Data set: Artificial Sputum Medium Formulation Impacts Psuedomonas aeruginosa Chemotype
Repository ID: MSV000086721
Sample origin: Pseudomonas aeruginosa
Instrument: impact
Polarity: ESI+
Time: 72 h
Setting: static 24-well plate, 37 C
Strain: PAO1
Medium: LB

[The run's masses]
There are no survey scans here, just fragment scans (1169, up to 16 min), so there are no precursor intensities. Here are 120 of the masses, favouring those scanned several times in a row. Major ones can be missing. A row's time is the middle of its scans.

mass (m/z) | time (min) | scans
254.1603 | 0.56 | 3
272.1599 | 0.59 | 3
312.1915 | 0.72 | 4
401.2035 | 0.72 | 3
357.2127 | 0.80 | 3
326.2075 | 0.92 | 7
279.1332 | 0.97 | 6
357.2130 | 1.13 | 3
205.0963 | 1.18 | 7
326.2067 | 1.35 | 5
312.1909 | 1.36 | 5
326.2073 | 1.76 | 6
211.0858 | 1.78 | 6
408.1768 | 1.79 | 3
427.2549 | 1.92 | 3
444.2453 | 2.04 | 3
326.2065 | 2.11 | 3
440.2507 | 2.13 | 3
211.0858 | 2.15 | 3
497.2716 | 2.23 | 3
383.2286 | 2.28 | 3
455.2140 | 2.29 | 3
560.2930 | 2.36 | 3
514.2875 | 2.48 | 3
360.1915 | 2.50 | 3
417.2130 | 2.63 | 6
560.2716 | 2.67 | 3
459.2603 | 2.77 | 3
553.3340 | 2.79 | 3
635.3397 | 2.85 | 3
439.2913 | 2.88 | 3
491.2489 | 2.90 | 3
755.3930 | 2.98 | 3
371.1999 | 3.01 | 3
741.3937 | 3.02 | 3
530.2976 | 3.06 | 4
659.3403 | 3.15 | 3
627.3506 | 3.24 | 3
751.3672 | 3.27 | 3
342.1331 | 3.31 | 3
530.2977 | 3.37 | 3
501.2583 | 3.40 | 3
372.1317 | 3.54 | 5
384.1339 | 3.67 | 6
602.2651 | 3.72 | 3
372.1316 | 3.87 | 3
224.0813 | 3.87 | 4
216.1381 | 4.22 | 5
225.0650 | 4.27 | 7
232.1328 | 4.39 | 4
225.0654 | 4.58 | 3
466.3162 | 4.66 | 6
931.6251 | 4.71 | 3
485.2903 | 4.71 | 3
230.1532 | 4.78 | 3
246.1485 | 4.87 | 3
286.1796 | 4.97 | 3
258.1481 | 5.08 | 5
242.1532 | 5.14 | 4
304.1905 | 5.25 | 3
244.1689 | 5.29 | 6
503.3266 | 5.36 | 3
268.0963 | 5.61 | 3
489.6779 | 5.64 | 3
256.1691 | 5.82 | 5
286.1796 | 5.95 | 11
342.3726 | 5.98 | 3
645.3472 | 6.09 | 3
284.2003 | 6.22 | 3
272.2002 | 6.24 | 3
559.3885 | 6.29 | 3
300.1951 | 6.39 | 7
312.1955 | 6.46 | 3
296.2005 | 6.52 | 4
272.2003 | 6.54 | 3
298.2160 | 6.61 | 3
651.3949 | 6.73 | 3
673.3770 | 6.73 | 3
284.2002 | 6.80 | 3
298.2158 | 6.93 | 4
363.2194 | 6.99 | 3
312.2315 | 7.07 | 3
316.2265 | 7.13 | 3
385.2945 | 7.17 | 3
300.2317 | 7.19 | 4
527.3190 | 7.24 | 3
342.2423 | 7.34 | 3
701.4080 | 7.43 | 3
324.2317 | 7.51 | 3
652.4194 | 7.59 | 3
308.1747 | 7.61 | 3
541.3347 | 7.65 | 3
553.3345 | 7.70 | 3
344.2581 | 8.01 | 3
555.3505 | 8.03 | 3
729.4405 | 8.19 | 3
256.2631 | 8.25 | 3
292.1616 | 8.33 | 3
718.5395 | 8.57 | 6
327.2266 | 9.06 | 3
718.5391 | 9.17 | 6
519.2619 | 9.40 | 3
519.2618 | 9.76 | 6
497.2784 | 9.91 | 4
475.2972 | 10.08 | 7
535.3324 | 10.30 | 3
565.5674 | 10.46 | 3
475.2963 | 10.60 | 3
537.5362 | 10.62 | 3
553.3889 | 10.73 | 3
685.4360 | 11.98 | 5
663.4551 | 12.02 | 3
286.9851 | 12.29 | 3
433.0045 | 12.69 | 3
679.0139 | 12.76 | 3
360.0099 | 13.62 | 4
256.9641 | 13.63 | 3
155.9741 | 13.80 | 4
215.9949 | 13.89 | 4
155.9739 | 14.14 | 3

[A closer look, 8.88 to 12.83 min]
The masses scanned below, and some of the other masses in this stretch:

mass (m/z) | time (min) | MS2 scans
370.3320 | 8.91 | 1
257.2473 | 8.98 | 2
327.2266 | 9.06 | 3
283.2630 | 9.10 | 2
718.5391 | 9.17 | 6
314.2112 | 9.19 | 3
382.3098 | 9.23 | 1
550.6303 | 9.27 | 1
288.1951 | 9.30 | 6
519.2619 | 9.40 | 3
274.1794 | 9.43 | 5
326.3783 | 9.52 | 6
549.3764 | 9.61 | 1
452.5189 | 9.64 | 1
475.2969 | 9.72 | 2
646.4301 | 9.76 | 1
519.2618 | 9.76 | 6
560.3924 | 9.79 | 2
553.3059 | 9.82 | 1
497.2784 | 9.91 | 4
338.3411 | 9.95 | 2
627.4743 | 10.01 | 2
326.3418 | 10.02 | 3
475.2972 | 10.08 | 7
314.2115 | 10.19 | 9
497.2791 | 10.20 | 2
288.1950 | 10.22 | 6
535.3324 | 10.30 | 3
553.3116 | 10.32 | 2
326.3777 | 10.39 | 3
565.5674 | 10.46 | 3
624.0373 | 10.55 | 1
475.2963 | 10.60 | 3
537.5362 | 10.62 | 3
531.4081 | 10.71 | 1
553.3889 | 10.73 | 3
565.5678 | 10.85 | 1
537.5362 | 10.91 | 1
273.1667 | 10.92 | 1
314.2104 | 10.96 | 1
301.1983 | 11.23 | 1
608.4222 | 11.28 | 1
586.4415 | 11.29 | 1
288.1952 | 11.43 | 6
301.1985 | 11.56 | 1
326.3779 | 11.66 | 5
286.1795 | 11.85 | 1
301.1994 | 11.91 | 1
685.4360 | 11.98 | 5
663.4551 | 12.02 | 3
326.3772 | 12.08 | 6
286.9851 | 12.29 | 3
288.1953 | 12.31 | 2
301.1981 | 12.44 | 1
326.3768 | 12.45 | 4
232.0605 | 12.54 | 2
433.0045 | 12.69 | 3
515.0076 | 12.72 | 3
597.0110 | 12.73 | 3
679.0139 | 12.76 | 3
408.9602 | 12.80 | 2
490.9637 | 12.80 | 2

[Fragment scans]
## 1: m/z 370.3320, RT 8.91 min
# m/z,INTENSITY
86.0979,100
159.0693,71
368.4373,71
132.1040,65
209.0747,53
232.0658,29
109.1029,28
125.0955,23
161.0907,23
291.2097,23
Composition C22H44NO3+; not identified further. This scan alone may not settle the call. Much of the strong signal is not assigned to this ion.

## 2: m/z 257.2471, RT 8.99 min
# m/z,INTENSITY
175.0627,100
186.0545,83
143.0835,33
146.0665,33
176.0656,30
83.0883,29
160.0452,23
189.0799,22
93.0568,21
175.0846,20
Ion formula probably C16H33O2+. This scan alone may not settle the call. Much of the strong signal is not assigned to this ion.

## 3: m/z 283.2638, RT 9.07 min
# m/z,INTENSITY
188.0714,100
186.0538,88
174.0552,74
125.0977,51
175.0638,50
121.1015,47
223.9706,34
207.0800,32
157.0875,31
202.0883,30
No annotation.

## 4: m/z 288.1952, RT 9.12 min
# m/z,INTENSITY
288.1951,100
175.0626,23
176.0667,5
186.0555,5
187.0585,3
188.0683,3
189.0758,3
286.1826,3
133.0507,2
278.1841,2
Composition C18H26NO2+; not identified further. This scan alone may not settle the call.
Assigned peaks:
  288.1951 C18H26NO2+ precursor
  175.0626 C10H9NO2+•

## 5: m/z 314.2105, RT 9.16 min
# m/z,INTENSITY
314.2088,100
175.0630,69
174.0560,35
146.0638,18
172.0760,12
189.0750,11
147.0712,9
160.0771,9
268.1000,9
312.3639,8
Ion C20H28NO2+, likely [M+H]+ of C20H27NO2; structure open.

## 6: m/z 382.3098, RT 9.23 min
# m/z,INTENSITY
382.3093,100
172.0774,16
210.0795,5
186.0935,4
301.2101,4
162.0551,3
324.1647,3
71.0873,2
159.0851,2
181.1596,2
Ion formula probably C26H40NO+. This scan alone may not settle the call.

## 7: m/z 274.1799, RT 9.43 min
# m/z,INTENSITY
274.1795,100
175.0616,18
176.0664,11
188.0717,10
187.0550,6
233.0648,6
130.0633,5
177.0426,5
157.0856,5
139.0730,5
Ion formula probably C17H24NO2+. This scan alone may not settle the call.

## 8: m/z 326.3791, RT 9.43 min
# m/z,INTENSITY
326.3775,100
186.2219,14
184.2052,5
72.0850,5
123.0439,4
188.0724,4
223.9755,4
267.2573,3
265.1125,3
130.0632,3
Fragments with one fitting formula: 123.0439 C7H7O2+.

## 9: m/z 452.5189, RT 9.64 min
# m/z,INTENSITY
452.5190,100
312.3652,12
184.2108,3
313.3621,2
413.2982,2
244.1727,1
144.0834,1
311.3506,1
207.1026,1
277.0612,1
Ion formula probably C31H66N+. This scan alone may not settle the call.

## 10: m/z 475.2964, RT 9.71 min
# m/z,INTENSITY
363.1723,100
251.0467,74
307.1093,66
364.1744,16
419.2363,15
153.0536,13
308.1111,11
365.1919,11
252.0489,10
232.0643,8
Ion formula probably C28H44O4P+.

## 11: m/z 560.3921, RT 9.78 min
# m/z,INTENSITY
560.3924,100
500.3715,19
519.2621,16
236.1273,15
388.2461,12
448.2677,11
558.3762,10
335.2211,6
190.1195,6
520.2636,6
Ion formula probably C31H55NNaO6+. This scan alone may not settle the call.

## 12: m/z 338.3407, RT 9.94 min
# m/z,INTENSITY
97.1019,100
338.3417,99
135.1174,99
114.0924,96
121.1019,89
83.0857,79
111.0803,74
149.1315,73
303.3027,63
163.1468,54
Composition C22H44NO+; not identified further. Class: Fatty Acyls.
Assigned peaks:
  338.3417 C22H44NO+ precursor
  303.3027 C22H39+
  163.1468 C12H19+
  149.1315 C11H17+
  111.0803 C7H11O+
  83.0857 C6H11+

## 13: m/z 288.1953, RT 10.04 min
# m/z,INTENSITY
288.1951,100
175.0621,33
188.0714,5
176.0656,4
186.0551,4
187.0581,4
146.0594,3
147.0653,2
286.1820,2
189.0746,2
Composition C18H26NO2+; not identified further. Class: Quinolines and derivatives. This scan alone may not settle the call.
Assigned peaks:
  288.1951 C18H26NO2+ precursor
  175.0621 C10H9NO2+•
  146.0594 C9H8NO+

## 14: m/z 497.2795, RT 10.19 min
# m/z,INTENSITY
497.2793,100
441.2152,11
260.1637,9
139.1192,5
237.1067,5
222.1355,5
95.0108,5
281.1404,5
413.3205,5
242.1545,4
Ion formula probably C24H41N4O5S+. This scan alone may not settle the call.

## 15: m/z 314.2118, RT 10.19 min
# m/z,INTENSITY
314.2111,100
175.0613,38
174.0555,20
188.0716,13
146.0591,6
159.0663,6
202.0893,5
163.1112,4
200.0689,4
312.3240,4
Composition C20H28NO2+; not identified further. This scan alone may not settle the call.

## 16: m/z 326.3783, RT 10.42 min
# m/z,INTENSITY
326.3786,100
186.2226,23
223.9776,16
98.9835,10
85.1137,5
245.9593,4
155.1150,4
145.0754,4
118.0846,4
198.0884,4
Composition C22H48N+; not identified further. This scan alone may not settle the call.

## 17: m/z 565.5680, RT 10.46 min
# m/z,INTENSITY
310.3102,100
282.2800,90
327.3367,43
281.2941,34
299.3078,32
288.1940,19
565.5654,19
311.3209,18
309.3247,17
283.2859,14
Likely N-[2-(hexadecanoylamino)ethyl]octadecanamide, CCCCCCCCCCCCCCCCCC(=O)NCCNC(=O)CCCCCCCCCCCCCCC or a close isomer (C36H72N2O2, [M+H]+).
Assigned peaks:
  565.5654 C36H73N2O2+ precursor
  327.3367 C20H43N2O+
  310.3102 C20H40NO+
  309.3247 C20H41N2+
  281.2941 C18H37N2+

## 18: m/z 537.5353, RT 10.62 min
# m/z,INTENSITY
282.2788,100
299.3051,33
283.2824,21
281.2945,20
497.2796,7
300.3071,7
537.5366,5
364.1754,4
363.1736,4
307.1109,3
Ion C34H69N2O2+, likely [M+H]+ of C34H68N2O2; structure open. This scan alone may not settle the call.
Assigned peaks:
  537.5366 C34H69N2O2+ precursor
  299.3051 C18H39N2O+
  282.2788 C18H36NO+
  281.2945 C18H37N2+
Structure candidates for C34H68N2O2 [M+H]+, most likely first:
  28% N-[2-(hexadecanoylamino)ethyl]hexadecanamide, CCCCCCCCCCCCCCCC(=O)NCCNC(=O)CCCCCCCCCCCCCCC
  6% 2-hexyl-N-[2-(2-hexyldecanoylamino)ethyl]decanamide, CCCCCCCCC(CCCCCC)C(=O)NCCNC(=O)C(CCCCCC)CCCCCCCC
  66% none of these

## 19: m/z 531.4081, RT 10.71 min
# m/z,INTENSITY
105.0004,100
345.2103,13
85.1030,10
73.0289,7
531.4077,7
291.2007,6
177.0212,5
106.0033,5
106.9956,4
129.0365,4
Ion C30H59O5S+, likely [M+H]+ of C30H58O5S; structure open. This scan alone may not settle the call.
Assigned peaks:
  531.4077 C30H59O5S+ precursor
  177.0212 C6H9O4S+
  129.0365 C6H9OS+
  105.0004 C3H5O2S+
  73.0289 C3H5O2+
Structure candidates for C30H58O5S [M+H]+, most likely first:
  19% Didodecyl 3,3'-sulphinylbispropionate, CCCCCCCCCCCCOC(=O)CC[S+]([O-])CCC(=O)OCCCCCCCCCCCC
  6% CCCCCCCCCCCCOC(=O)CCSCCC(=O)OCCCCCCC(O)CCCCC
  6% CCCCCCCCCCCCOC(=O)CCSCC(O)C(=O)OCCCCCCCCCCCC
  69% none of these

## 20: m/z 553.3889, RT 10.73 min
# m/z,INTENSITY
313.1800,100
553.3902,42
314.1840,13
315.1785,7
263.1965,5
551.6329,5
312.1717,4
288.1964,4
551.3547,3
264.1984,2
Appears at about the same time as scan 19, and together they fit one molecule, C30H58O5S, as [M+H]+ there and [M+Na]+ here. The ion is then C30H58NaO5S+.
Assigned peaks:
  553.3902 C30H58NaO5S+ precursor
  313.1800 C15H30NaO3S+
  263.1965 C15H28NaO2+
Structure candidates for C30H58O5S [M+Na]+, most likely first:
  37% Didodecyl 3,3'-sulphinylbispropionate, CCCCCCCCCCCCOC(=O)CC[S+]([O-])CCC(=O)OCCCCCCCCCCCC
  63% none of these

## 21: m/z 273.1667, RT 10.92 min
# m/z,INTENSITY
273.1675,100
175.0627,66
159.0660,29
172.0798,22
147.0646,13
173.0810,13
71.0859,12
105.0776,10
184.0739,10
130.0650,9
Unassigned.

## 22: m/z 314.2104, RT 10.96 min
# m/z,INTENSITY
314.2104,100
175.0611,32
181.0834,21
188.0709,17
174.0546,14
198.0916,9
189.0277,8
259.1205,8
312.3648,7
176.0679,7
Ion C20H28NO2+, likely [M+H]+ of C20H27NO2; structure open.

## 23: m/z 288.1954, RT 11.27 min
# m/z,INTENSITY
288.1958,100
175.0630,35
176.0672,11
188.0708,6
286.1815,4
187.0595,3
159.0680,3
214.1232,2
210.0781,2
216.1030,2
Composition C18H26NO2+; not identified further. This scan alone may not settle the call.
Assigned peaks:
  288.1958 C18H26NO2+ precursor
  188.0708 C11H10NO2+
  175.0630 C10H9NO2+•

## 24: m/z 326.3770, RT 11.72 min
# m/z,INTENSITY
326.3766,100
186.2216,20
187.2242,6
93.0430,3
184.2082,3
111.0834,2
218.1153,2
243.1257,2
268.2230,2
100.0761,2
Likely Didecyl-dimethylammonium, CCCCCCCCCC[N+](C)(C)CCCCCCCCCC or a close isomer (C22H48N, [M]+). Class: Organonitrogen compounds.
Assigned peaks:
  326.3766 C22H48N+ precursor
  186.2216 C12H28N+
Structure candidates for C22H48N [M]+, most likely first:
  33% Didecyl-dimethylammonium, CCCCCCCCCC[N+](C)(C)CCCCCCCCCC
  67% none of these

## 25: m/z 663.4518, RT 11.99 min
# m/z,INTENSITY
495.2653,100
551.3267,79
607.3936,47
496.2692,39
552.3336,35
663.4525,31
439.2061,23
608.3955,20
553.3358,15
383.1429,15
[M+H]+, C42H63O4P, CC(C)(C)c1ccc(OP(=O)(Oc2ccc(C(C)(C)C)cc2C(C)(C)C)Oc2ccc(C(C)(C)C)cc2C(C)(C)C)c(C(C)(C)C)c1, Tris(2,4-di-tert-butylphenyl)phosphate [level 2]. (Organic acids and derivatives > Organic phosphoric acids and derivatives).
Assigned peaks:
  663.4525 C42H64O4P+ precursor
  552.3336 C34H49O4P+•
  551.3267 C34H48O4P+
  495.2653 C30H40O4P+

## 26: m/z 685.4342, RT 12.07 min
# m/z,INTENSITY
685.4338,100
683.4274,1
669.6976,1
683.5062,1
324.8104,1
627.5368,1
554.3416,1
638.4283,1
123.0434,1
Appears at about the same time as scan 25, and the two masses fit one molecule, C42H63O4P, as [M+H]+ there and [M+Na]+ here. The ion is then C42H63NaO4P+.

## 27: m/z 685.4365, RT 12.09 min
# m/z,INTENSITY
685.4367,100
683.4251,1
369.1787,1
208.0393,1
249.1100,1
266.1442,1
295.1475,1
Elutes with scan 25, and the two masses fit one molecule, C42H63O4P, as [M+H]+ there and [M+Na]+ here. So this ion is probably C42H63NaO4P+.

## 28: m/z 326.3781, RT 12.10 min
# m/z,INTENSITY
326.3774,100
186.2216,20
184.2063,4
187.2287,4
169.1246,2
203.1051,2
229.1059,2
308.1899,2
Composition C22H48N+; not identified further. Class: Organonitrogen compounds. This scan alone may not settle the call.
Assigned peaks:
  326.3774 C22H48N+ precursor
  186.2216 C12H28N+
  184.2063 C12H26N+

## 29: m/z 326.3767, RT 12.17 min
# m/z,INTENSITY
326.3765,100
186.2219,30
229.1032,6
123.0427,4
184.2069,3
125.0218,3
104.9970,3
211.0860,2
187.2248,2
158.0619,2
Ion C22H48N+, likely [M]+ of C22H48N; structure open. Class: Organonitrogen compounds.
Assigned peaks:
  326.3765 C22H48N+ precursor
  186.2219 C12H28N+

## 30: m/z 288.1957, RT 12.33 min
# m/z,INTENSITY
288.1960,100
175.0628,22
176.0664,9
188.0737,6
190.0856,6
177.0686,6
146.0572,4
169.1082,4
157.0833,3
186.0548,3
Ion formula probably C18H26NO2+. This scan alone may not settle the call.
Assigned peaks:
  288.1960 C18H26NO2+ precursor
  190.0856 C11H12NO2+
  175.0628 C10H9NO2+•

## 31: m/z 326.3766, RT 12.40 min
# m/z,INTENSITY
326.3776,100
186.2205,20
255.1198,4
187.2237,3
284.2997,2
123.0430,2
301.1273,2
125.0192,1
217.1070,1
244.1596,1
Tentatively Didecyl-dimethylammonium, CCCCCCCCCC[N+](C)(C)CCCCCCCCCC or a related isomer (C22H48N, [M]+).
Assigned peaks:
  326.3776 C22H48N+ precursor
  186.2205 C12H28N+
Structure candidates for C22H48N [M]+, most likely first:
  30% Didecyl-dimethylammonium, CCCCCCCCCC[N+](C)(C)CCCCCCCCCC
  70% none of these

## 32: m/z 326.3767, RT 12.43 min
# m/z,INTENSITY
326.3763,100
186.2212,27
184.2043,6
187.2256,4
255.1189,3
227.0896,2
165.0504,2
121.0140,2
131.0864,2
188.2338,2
Likely Didecyl-dimethylammonium, CCCCCCCCCC[N+](C)(C)CCCCCCCCCC or a close isomer (C22H48N, [M]+). Class: Organonitrogen compounds.
Assigned peaks:
  326.3763 C22H48N+ precursor
  186.2212 C12H28N+
Structure candidates for C22H48N [M]+, most likely first:
  42% Didecyl-dimethylammonium, CCCCCCCCCC[N+](C)(C)CCCCCCCCCC
  3% decyl-dimethyl-(8-methylnonyl)azanium, CCCCCCCCCC[N+](C)(C)CCCCCCCC(C)C
  55% none of these

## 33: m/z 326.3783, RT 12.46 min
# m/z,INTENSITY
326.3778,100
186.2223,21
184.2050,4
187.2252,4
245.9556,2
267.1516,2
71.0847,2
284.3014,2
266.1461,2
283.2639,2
Composition C22H48N+; not identified further. This scan alone may not settle the call.

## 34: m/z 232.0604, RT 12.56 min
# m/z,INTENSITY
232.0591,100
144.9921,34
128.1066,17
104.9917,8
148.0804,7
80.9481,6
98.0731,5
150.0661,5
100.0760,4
No annotation.

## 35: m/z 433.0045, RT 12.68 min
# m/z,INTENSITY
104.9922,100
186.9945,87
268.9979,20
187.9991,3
Probably not a sample metabolite as such: salt cluster ion, C10H15O10Na6+.

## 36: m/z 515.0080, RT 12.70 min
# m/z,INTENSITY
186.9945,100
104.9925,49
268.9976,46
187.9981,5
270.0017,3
Probably not a sample metabolite as such: salt cluster ion, C12H18O12Na7+.

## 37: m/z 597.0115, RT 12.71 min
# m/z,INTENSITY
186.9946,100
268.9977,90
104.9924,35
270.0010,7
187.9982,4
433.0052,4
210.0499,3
Probably not a sample metabolite as such: salt cluster ion, C14H21O14Na8+.

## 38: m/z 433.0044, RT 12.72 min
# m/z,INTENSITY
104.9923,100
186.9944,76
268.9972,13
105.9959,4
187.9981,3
Probably not a sample metabolite as such: salt cluster ion, C10H15O10Na6+.

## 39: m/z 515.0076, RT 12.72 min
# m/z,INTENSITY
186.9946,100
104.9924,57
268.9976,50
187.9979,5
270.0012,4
Probably not a sample metabolite as such: salt cluster ion, C12H18O12Na7+.

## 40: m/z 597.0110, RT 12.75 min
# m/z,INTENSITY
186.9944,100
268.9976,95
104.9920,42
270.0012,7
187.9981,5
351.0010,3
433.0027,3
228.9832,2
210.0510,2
Probably not a sample metabolite as such: salt cluster ion, C14H21O14Na8+.

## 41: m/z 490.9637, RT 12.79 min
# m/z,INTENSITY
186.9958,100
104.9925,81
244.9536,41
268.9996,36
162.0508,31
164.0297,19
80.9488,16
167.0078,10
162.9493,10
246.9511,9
Probably not a sample metabolite as such: salt cluster ion, C10H15O10ClNa7+.

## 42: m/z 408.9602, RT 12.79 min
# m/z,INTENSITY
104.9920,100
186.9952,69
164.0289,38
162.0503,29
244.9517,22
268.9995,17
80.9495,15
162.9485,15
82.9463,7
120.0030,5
Probably not a sample metabolite as such: salt cluster ion, C8H12O8ClNa6+.

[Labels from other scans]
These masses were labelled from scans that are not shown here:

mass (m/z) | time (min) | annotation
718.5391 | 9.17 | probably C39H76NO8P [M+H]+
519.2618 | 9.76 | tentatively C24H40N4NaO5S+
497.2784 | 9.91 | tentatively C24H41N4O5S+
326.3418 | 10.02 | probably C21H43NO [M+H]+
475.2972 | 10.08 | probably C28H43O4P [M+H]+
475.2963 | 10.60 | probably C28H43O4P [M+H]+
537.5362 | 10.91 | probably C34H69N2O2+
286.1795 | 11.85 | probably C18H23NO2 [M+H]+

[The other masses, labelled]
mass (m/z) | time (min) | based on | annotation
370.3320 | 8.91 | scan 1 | probably C22H44NO3+ (the spectrum may be mixed)
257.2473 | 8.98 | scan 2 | tentatively C16H33O2+ (the spectrum may be mixed)
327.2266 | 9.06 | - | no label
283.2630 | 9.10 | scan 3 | no label
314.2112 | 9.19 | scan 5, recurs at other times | probably C20H27NO2 [M+H]+ (perhaps background, or a peak's tail)
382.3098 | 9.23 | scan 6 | tentatively C26H40NO+
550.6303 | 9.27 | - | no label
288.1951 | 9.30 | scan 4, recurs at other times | probably C18H26NO2+ (perhaps background, or a peak's tail)
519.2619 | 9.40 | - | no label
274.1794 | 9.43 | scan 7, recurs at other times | tentatively C17H24NO2+ (perhaps background, or a peak's tail)
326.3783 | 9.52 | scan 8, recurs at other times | no label (perhaps background, or a peak's tail)
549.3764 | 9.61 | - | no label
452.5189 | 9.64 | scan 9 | tentatively C31H66N+
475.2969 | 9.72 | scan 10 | tentatively C28H44O4P+
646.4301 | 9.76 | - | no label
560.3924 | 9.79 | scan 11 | tentatively C31H55NNaO6+
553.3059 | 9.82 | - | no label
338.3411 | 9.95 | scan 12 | C22H44NO+
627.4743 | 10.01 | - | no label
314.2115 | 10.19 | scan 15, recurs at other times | probably C20H28NO2+ (perhaps background, or a peak's tail)
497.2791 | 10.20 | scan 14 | tentatively C24H41N4O5S+
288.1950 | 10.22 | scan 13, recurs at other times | probably C18H26NO2+ (perhaps background, or a peak's tail)
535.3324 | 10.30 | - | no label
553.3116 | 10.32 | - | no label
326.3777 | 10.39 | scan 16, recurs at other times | probably C22H48N+ (perhaps background, or a peak's tail)
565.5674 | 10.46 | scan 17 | likely N-[2-(hexadecanoylamino)ethyl]octadecanamide or an isomer, C36H72N2O2 [M+H]+, usually a lab contaminant
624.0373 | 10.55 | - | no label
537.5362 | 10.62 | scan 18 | probably C34H68N2O2 [M+H]+
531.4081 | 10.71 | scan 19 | probably C30H58O5S [M+H]+
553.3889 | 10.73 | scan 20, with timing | probably [M+Na]+ of the molecule that gives 531.4081 (C30H58O5S)
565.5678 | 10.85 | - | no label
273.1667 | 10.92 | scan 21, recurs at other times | no label (perhaps background, or a peak's tail)
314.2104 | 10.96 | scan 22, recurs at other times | probably C20H27NO2 [M+H]+ (perhaps background, or a peak's tail)
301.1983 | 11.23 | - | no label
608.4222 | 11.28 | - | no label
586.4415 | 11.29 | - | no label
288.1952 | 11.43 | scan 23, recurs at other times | probably C18H26NO2+ (perhaps background, or a peak's tail)
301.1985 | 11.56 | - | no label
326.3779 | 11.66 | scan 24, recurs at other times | likely Didecyl-dimethylammonium or an isomer, C22H48N [M]+, usually a lab contaminant (perhaps background, or a peak's tail)
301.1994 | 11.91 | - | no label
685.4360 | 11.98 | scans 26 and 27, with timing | probably [M+Na]+ of the molecule that gives 663.4551 (putatively Tris(2,4-di-tert-butylphenyl)phosphate), usually a lab contaminant
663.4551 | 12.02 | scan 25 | putatively Tris(2,4-di-tert-butylphenyl)phosphate, C42H63O4P [M+H]+, usually a lab contaminant
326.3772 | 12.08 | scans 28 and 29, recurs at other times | probably C22H48N [M]+ (perhaps background, or a peak's tail)
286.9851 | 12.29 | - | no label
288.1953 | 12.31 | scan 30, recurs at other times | tentatively C18H26NO2+ (perhaps background, or a peak's tail)
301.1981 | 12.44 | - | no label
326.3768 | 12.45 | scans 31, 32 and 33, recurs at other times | likely Didecyl-dimethylammonium or an isomer, C22H48N [M]+, usually a lab contaminant (perhaps background, or a peak's tail)
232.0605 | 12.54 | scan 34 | no label
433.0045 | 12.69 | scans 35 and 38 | probably a salt cluster ion
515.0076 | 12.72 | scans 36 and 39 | probably a salt cluster ion
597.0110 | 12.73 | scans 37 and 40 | probably a salt cluster ion
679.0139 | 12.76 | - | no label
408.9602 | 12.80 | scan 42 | probably a salt cluster ion
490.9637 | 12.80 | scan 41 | probably a salt cluster ion

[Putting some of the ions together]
- At 10.71 min, 2 masses probably come from one molecule, C30H58O5S: 531.4081 [M+H]+ and 553.3889 [M+Na]+.
- At 12.02 min, 2 masses probably come from one molecule, putatively Tris(2,4-di-tert-butylphenyl)phosphate (C42H63O4P), usually a lab contaminant: 663.4551 [M+H]+ and 685.4360 [M+Na]+.